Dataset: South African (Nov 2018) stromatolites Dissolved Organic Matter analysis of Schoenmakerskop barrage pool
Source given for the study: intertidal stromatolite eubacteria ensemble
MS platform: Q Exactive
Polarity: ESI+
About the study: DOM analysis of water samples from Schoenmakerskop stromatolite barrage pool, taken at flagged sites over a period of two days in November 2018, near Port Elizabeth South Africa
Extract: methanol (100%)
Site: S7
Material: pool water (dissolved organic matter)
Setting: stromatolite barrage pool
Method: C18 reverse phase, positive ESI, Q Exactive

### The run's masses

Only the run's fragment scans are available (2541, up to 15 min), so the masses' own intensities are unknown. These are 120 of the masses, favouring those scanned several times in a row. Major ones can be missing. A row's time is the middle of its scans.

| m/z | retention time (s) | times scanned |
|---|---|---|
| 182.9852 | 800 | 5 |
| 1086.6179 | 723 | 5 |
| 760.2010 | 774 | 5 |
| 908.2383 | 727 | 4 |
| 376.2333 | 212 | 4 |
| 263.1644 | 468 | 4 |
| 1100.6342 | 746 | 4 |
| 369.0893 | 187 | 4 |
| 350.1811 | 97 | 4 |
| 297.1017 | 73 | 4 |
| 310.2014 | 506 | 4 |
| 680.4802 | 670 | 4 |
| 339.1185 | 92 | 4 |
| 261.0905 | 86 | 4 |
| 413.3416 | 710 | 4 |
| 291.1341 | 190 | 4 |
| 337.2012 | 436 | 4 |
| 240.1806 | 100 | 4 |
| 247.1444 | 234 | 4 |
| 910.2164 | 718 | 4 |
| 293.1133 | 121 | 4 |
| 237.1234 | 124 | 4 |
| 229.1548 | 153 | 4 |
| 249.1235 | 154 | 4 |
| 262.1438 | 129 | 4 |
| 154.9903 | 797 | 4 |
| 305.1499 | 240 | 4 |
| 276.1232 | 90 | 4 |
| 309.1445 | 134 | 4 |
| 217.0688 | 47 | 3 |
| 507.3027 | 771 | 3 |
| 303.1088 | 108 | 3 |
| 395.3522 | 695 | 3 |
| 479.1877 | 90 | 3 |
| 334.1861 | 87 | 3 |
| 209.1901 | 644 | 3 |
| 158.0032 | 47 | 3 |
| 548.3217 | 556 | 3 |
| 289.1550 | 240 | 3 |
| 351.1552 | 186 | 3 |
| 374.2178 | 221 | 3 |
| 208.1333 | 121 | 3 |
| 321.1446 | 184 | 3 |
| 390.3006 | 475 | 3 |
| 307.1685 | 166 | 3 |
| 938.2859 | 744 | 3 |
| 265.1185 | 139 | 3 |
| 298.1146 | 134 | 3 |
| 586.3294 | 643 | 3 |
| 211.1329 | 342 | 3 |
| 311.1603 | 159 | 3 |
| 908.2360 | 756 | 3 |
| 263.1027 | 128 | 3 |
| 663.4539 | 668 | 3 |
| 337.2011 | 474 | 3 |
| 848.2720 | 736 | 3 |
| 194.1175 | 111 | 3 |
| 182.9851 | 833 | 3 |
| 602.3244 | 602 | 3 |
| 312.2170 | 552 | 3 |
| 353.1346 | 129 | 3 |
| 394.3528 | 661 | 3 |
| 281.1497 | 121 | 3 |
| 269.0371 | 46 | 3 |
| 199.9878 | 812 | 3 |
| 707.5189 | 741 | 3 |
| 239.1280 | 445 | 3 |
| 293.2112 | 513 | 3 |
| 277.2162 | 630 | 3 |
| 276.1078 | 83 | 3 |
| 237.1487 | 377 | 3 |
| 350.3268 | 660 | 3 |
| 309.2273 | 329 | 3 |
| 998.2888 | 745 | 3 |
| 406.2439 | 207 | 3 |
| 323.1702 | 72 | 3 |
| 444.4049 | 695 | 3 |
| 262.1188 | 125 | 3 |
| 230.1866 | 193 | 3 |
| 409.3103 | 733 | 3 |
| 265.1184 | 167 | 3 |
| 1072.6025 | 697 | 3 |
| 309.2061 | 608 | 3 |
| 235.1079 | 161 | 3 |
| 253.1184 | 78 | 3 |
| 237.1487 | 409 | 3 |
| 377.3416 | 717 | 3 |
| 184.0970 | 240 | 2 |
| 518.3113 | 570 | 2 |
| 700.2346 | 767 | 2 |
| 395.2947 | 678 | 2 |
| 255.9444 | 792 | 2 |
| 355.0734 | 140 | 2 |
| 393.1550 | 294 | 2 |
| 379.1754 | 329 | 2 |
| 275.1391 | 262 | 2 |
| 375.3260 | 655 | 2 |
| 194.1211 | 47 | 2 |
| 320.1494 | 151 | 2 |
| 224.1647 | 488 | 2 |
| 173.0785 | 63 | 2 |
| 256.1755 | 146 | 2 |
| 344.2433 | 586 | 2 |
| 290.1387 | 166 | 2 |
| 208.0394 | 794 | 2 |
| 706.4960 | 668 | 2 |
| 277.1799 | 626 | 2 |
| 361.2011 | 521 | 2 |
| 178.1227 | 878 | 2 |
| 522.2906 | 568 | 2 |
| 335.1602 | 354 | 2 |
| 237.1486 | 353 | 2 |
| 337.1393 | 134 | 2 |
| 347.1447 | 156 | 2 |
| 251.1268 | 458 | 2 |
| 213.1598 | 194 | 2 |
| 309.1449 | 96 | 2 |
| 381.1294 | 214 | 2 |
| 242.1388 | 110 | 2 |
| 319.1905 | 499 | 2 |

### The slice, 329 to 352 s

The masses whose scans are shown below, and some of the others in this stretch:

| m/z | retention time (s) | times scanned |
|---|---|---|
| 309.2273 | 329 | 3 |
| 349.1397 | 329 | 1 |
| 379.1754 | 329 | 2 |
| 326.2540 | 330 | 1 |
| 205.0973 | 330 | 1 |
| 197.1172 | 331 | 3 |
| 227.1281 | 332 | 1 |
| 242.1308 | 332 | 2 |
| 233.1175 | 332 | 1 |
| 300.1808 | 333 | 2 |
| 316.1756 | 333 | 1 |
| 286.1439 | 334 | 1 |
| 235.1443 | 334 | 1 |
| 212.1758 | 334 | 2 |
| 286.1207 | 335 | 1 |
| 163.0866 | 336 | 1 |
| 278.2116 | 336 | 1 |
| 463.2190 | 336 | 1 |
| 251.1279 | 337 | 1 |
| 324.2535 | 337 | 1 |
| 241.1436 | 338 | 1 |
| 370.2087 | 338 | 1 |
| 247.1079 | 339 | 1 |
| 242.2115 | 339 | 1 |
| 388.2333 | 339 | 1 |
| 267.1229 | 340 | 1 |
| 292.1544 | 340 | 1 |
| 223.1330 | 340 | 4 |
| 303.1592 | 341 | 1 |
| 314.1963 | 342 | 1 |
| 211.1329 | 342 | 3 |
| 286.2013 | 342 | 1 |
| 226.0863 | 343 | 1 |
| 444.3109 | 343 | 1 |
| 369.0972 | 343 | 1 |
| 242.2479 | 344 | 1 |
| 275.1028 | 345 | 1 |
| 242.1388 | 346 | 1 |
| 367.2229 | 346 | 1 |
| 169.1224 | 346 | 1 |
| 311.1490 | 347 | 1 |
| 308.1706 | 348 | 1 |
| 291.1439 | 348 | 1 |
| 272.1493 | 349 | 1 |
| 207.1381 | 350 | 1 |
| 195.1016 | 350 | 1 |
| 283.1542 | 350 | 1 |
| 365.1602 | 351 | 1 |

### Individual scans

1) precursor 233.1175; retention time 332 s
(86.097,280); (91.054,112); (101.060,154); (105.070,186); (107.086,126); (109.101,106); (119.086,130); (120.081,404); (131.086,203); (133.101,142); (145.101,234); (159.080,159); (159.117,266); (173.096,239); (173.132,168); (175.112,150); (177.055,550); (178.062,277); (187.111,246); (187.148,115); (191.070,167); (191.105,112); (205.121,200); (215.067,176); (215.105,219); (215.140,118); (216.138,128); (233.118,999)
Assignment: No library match. No formula scored well. Neutral losses: CH2O2 to 187.111, C4H8 to 177.055, C2H4O2 to 173.096, C2H2O3 to 159.117. Low-mass fragments fit 173.132 C13H17+, 159.117 C12H15+, 131.086 C10H11+, 105.070 C8H9+, 86.097 C5H12N+.

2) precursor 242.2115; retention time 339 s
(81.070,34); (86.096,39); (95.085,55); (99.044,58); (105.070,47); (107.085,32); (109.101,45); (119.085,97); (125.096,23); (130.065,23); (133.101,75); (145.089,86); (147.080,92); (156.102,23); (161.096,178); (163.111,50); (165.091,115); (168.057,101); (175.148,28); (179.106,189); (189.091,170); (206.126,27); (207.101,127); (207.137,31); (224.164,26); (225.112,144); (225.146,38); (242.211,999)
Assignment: Best ion formula, uncertain: C14H28NO2+. This spectrum alone may not be enough to confirm it. Some main peaks are unassigned, so the spectrum may be mixed.

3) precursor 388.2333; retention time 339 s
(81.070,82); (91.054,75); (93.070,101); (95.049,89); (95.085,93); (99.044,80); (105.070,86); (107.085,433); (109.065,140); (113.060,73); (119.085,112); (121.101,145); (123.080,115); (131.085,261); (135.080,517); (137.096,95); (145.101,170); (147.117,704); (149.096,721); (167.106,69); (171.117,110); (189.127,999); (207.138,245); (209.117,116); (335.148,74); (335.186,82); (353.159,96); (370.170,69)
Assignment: Assigned product ions: 189.127 C13H17O+, 149.096 C10H13O+, 147.117 C11H15+. Likely formula C19H30O7 ([M+NH4]+, ion C19H34NO7+).

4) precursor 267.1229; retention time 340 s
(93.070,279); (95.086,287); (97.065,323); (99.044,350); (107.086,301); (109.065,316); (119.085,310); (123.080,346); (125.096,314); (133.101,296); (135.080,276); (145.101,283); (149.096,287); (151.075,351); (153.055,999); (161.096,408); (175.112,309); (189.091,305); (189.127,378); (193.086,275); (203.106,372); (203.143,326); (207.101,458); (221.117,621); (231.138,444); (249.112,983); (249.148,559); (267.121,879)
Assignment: Fragment formulas: 249.112 C14H17O4+, 221.117 C13H17O3+, 153.055 C8H9O3+. Ion formula C14H19O5+; adduct and structure open.

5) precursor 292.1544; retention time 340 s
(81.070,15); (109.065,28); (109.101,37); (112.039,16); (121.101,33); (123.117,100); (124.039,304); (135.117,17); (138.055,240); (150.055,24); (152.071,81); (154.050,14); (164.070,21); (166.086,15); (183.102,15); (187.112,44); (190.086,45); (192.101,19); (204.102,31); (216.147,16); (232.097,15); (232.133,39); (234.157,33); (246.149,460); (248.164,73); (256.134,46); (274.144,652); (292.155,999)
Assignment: Fragment formulas: 274.144 C16H20NO3+, 246.149 C15H20NO2+, 138.055 C7H8NO2+, 124.039 C6H6NO2+. Likely formula C16H21NO4 ([M+H]+, ion C16H22NO4+).

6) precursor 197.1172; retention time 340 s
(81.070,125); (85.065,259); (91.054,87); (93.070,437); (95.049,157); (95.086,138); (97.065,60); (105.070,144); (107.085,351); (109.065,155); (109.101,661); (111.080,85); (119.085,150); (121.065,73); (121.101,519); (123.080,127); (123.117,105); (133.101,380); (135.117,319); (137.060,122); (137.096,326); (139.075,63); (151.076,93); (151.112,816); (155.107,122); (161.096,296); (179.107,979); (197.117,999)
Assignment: Assigned product ions: 179.107 C11H15O2+, 151.112 C10H15O+. Ion formula C11H17O3+; adduct and structure open.

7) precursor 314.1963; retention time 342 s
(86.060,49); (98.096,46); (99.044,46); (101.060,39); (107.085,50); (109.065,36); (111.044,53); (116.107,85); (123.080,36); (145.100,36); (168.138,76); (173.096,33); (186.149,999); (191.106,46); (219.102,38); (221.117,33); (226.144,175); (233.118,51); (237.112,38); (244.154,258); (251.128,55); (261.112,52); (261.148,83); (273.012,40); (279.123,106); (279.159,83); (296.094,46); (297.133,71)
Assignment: Fragments: 244.154 C12H22NO4+, 186.149 C10H20NO2+. Ion formula C16H28NO5+; adduct and structure open.

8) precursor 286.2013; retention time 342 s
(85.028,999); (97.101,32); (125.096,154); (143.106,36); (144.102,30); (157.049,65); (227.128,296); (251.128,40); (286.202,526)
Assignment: Fragment formulas: 227.128 C12H19O4+, 85.028 C4H5O2+. Ion formula C15H28NO4+; adduct and structure open.

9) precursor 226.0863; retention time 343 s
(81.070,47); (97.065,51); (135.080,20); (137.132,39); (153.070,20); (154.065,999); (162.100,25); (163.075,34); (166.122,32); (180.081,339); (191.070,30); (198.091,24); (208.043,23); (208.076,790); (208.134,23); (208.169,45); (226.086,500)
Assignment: Fragments: 208.076 C14H10NO+, 154.065 C11H8N+. Ion formula C14H12NO2+; adduct and structure open.

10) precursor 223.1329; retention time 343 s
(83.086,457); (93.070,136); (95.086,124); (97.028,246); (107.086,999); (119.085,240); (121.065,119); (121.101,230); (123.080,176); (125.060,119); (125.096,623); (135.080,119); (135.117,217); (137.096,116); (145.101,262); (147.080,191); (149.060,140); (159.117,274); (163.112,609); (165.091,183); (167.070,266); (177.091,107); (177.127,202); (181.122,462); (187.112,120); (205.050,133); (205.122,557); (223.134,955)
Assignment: Fragments: 163.112 C11H15O+, 125.096 C8H13O+, 107.086 C8H11+. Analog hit: 2-(6-hydroxy-6-methyloctyl)-2H-furan-5-one | CCC(C)(O)CCCCCC1C=CC(=O)O1 | [M+H-H2O]+ | delta +13.9793 | +O -H2. That gives C13H19O3+. The link is tentative.

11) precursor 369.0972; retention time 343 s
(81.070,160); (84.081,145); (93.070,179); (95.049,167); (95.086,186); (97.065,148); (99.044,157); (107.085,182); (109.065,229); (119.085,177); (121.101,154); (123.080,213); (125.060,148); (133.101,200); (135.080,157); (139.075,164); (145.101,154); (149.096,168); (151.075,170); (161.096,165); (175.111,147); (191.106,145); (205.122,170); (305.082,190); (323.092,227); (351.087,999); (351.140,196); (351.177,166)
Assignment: Fragment formulas: 351.087 C20H15O6+, 323.092 C19H15O5+, 109.065 C7H9O+. The ion is best explained as C20H17O7+.

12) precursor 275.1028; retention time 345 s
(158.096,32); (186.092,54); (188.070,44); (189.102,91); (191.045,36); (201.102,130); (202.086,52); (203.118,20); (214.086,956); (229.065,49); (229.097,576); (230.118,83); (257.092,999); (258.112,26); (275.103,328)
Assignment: Peaks explained: 257.092 C14H13N2O3+, 214.086 C13H12NO2+. Likely formula C14H14N2O4 ([M+H]+, ion C14H15N2O4+).

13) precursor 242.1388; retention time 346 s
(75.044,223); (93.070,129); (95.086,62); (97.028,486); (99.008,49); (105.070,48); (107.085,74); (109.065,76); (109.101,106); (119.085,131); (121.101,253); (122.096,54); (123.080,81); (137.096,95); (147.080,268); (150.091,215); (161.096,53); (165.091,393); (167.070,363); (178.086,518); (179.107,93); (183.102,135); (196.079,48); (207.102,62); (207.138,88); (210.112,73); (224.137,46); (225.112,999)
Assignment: Fragments: 225.112 C12H17O4+, 178.086 C10H12NO2+, 97.028 C5H5O2+. Ion formula C12H20NO4+; adduct and structure open.

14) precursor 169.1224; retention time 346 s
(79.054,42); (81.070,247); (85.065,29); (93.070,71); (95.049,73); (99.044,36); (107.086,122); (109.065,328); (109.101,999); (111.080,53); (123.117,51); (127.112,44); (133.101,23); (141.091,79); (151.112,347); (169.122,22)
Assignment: Fragment formulas: 151.112 C10H15O+, 141.091 C8H13O2+, 109.101 C8H13+, 109.065 C7H9O+, 107.086 C8H11+, 81.070 C6H9+. Ion formula C10H17O2+; adduct and structure open.

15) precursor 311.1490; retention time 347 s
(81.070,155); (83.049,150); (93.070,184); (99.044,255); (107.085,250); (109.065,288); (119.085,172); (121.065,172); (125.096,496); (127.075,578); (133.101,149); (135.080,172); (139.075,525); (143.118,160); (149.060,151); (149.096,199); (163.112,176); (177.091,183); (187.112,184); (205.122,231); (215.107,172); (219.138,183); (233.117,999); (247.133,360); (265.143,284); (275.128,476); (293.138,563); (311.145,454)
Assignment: Fragment formulas: 293.138 C16H21O5+, 233.117 C14H17O3+, 127.075 C7H11O2+. Likely formula C16H22O6 ([M+H]+, ion C16H23O6+).

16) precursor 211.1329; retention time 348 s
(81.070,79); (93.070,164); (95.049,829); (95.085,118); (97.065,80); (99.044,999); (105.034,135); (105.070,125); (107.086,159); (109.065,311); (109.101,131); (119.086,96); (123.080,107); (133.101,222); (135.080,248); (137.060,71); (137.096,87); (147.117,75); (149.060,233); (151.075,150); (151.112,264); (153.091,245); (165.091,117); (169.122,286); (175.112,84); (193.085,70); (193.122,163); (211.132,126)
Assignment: Ion formula C12H19O3+; adduct and structure open.

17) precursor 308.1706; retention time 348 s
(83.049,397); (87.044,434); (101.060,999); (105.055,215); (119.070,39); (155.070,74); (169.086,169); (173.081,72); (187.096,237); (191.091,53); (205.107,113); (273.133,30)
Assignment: Likely formula C13H22O7 ([M+NH4]+, ion C13H26NO7+).
Ranked candidates for C13H22O7 [M+NH4]+:
COC(=O)CC(C)OC(=O)CC(C)OC(=O)CC(C)O, p=13%
3-[3-(4-hydroxybutanoyloxy)pentanoyloxy]butanoic acid, CCC(CC(=O)OC(C)CC(=O)O)OC(=O)CCCO, p=4%
something else, p=83%

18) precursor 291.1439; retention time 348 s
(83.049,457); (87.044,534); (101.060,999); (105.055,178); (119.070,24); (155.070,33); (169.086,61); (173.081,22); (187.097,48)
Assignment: Appears at about the same time as scan 17, and together they fit one molecule, C13H22O7, as [M+NH4]+ there and [M+H]+ here. The ion is then C13H23O7+.

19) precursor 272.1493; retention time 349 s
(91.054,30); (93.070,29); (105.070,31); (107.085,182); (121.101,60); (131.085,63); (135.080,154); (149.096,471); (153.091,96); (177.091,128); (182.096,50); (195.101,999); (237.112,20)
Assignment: Peaks explained: 195.101 C11H15O3+, 177.091 C11H13O2+, 153.091 C9H13O2+, 149.096 C10H13O+, 131.085 C10H11+, 107.085 C8H11+. Ion formula C13H22NO5+; adduct and structure open.

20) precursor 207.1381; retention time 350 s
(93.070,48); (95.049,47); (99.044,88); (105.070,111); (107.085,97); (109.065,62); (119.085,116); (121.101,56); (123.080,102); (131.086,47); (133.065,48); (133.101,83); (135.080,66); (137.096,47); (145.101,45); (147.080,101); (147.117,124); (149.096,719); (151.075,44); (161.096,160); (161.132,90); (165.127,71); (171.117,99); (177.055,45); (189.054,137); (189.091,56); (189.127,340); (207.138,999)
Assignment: Fragment formulas: 189.127 C13H17O+, 161.096 C11H13O+, 149.096 C10H13O+, 147.117 C11H15+. Ion formula C13H19O2+; adduct and structure open.

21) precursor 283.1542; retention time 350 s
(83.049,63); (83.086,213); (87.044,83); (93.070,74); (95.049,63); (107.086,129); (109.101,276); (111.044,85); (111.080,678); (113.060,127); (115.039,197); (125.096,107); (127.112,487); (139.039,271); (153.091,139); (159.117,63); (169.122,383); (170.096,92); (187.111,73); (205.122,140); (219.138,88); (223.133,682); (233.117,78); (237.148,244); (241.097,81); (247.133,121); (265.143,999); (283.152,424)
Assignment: Fragment formulas: 265.143 C15H21O4+, 223.133 C13H19O3+, 127.112 C8H15O+, 111.080 C7H11O+. Likely formula C15H22O5 ([M+H]+, ion C15H23O5+).

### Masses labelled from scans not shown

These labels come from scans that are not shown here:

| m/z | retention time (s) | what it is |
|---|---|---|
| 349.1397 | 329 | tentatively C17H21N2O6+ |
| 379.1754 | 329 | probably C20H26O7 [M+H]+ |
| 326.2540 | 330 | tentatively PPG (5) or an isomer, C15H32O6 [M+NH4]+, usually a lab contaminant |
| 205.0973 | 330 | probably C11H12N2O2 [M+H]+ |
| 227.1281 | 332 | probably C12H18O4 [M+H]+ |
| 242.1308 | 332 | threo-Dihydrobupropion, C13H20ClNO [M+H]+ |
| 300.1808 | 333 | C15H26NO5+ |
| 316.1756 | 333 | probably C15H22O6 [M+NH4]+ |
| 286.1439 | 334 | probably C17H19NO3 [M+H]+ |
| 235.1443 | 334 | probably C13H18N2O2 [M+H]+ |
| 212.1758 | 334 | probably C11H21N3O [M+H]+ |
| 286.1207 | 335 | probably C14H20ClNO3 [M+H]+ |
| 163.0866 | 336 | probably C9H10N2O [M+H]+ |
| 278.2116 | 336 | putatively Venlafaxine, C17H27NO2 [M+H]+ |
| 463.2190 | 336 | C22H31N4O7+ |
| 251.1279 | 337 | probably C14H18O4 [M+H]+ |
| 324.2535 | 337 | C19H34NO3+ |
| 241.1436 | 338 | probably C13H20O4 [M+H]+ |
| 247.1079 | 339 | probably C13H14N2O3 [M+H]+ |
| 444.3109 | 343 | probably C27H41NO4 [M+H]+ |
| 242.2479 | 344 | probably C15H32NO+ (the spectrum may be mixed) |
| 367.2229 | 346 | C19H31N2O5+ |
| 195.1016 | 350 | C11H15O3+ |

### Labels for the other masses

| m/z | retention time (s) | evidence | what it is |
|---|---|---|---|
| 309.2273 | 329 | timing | probably [M+H]+ of the molecule that gives 326.2540 (tentatively PPG (5) or an isomer), usually a lab contaminant |
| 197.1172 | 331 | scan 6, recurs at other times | C11H17O3+ (perhaps background, or a peak's tail) |
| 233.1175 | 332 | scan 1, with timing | probably [M+H-H2O]+ of the molecule that gives 251.1279 (C14H18O4) |
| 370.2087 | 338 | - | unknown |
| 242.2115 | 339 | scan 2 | tentatively C14H28NO2+ (the spectrum may be mixed) |
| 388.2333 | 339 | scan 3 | probably C19H30O7 [M+NH4]+ |
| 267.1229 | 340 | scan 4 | C14H19O5+ |
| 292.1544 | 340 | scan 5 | probably C16H21NO4 [M+H]+ |
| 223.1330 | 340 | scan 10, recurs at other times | C13H19O3+ (perhaps background, or a peak's tail) |
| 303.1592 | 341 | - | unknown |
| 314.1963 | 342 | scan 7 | C16H28NO5+ |
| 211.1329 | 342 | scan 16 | C12H19O3+ |
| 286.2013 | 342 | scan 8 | C15H28NO4+ |
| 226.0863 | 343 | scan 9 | C14H12NO2+ |
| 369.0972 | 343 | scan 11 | C20H17O7+ |
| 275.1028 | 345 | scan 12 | probably C14H14N2O4 [M+H]+ |
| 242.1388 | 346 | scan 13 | C12H20NO4+ |
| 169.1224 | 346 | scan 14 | C10H17O2+ |
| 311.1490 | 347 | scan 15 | probably C16H22O6 [M+H]+ |
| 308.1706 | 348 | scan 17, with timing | probably [M+NH4]+ of the molecule that gives 291.1439 (C13H22O7) |
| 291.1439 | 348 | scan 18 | probably C13H22O7 [M+H]+ |
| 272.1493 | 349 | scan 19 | C13H22NO5+ |
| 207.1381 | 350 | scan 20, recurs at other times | C13H19O2+ (perhaps background, or a peak's tail) |
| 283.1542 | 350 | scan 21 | probably C15H22O5 [M+H]+ |
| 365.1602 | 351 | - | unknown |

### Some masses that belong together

- At 330 s, 2 masses probably come from one molecule, tentatively PPG (5) or an isomer (C15H32O6), usually a lab contaminant: 326.2540 [M+NH4]+ and 309.2273 [M+H]+.
- At 337 s, 2 masses probably come from one molecule, C14H18O4: 251.1279 [M+H]+ and 233.1175 [M+H-H2O]+.
- At 348 s, 2 masses probably come from one molecule, C13H22O7: 291.1439 [M+H]+ and 308.1706 [M+NH4]+.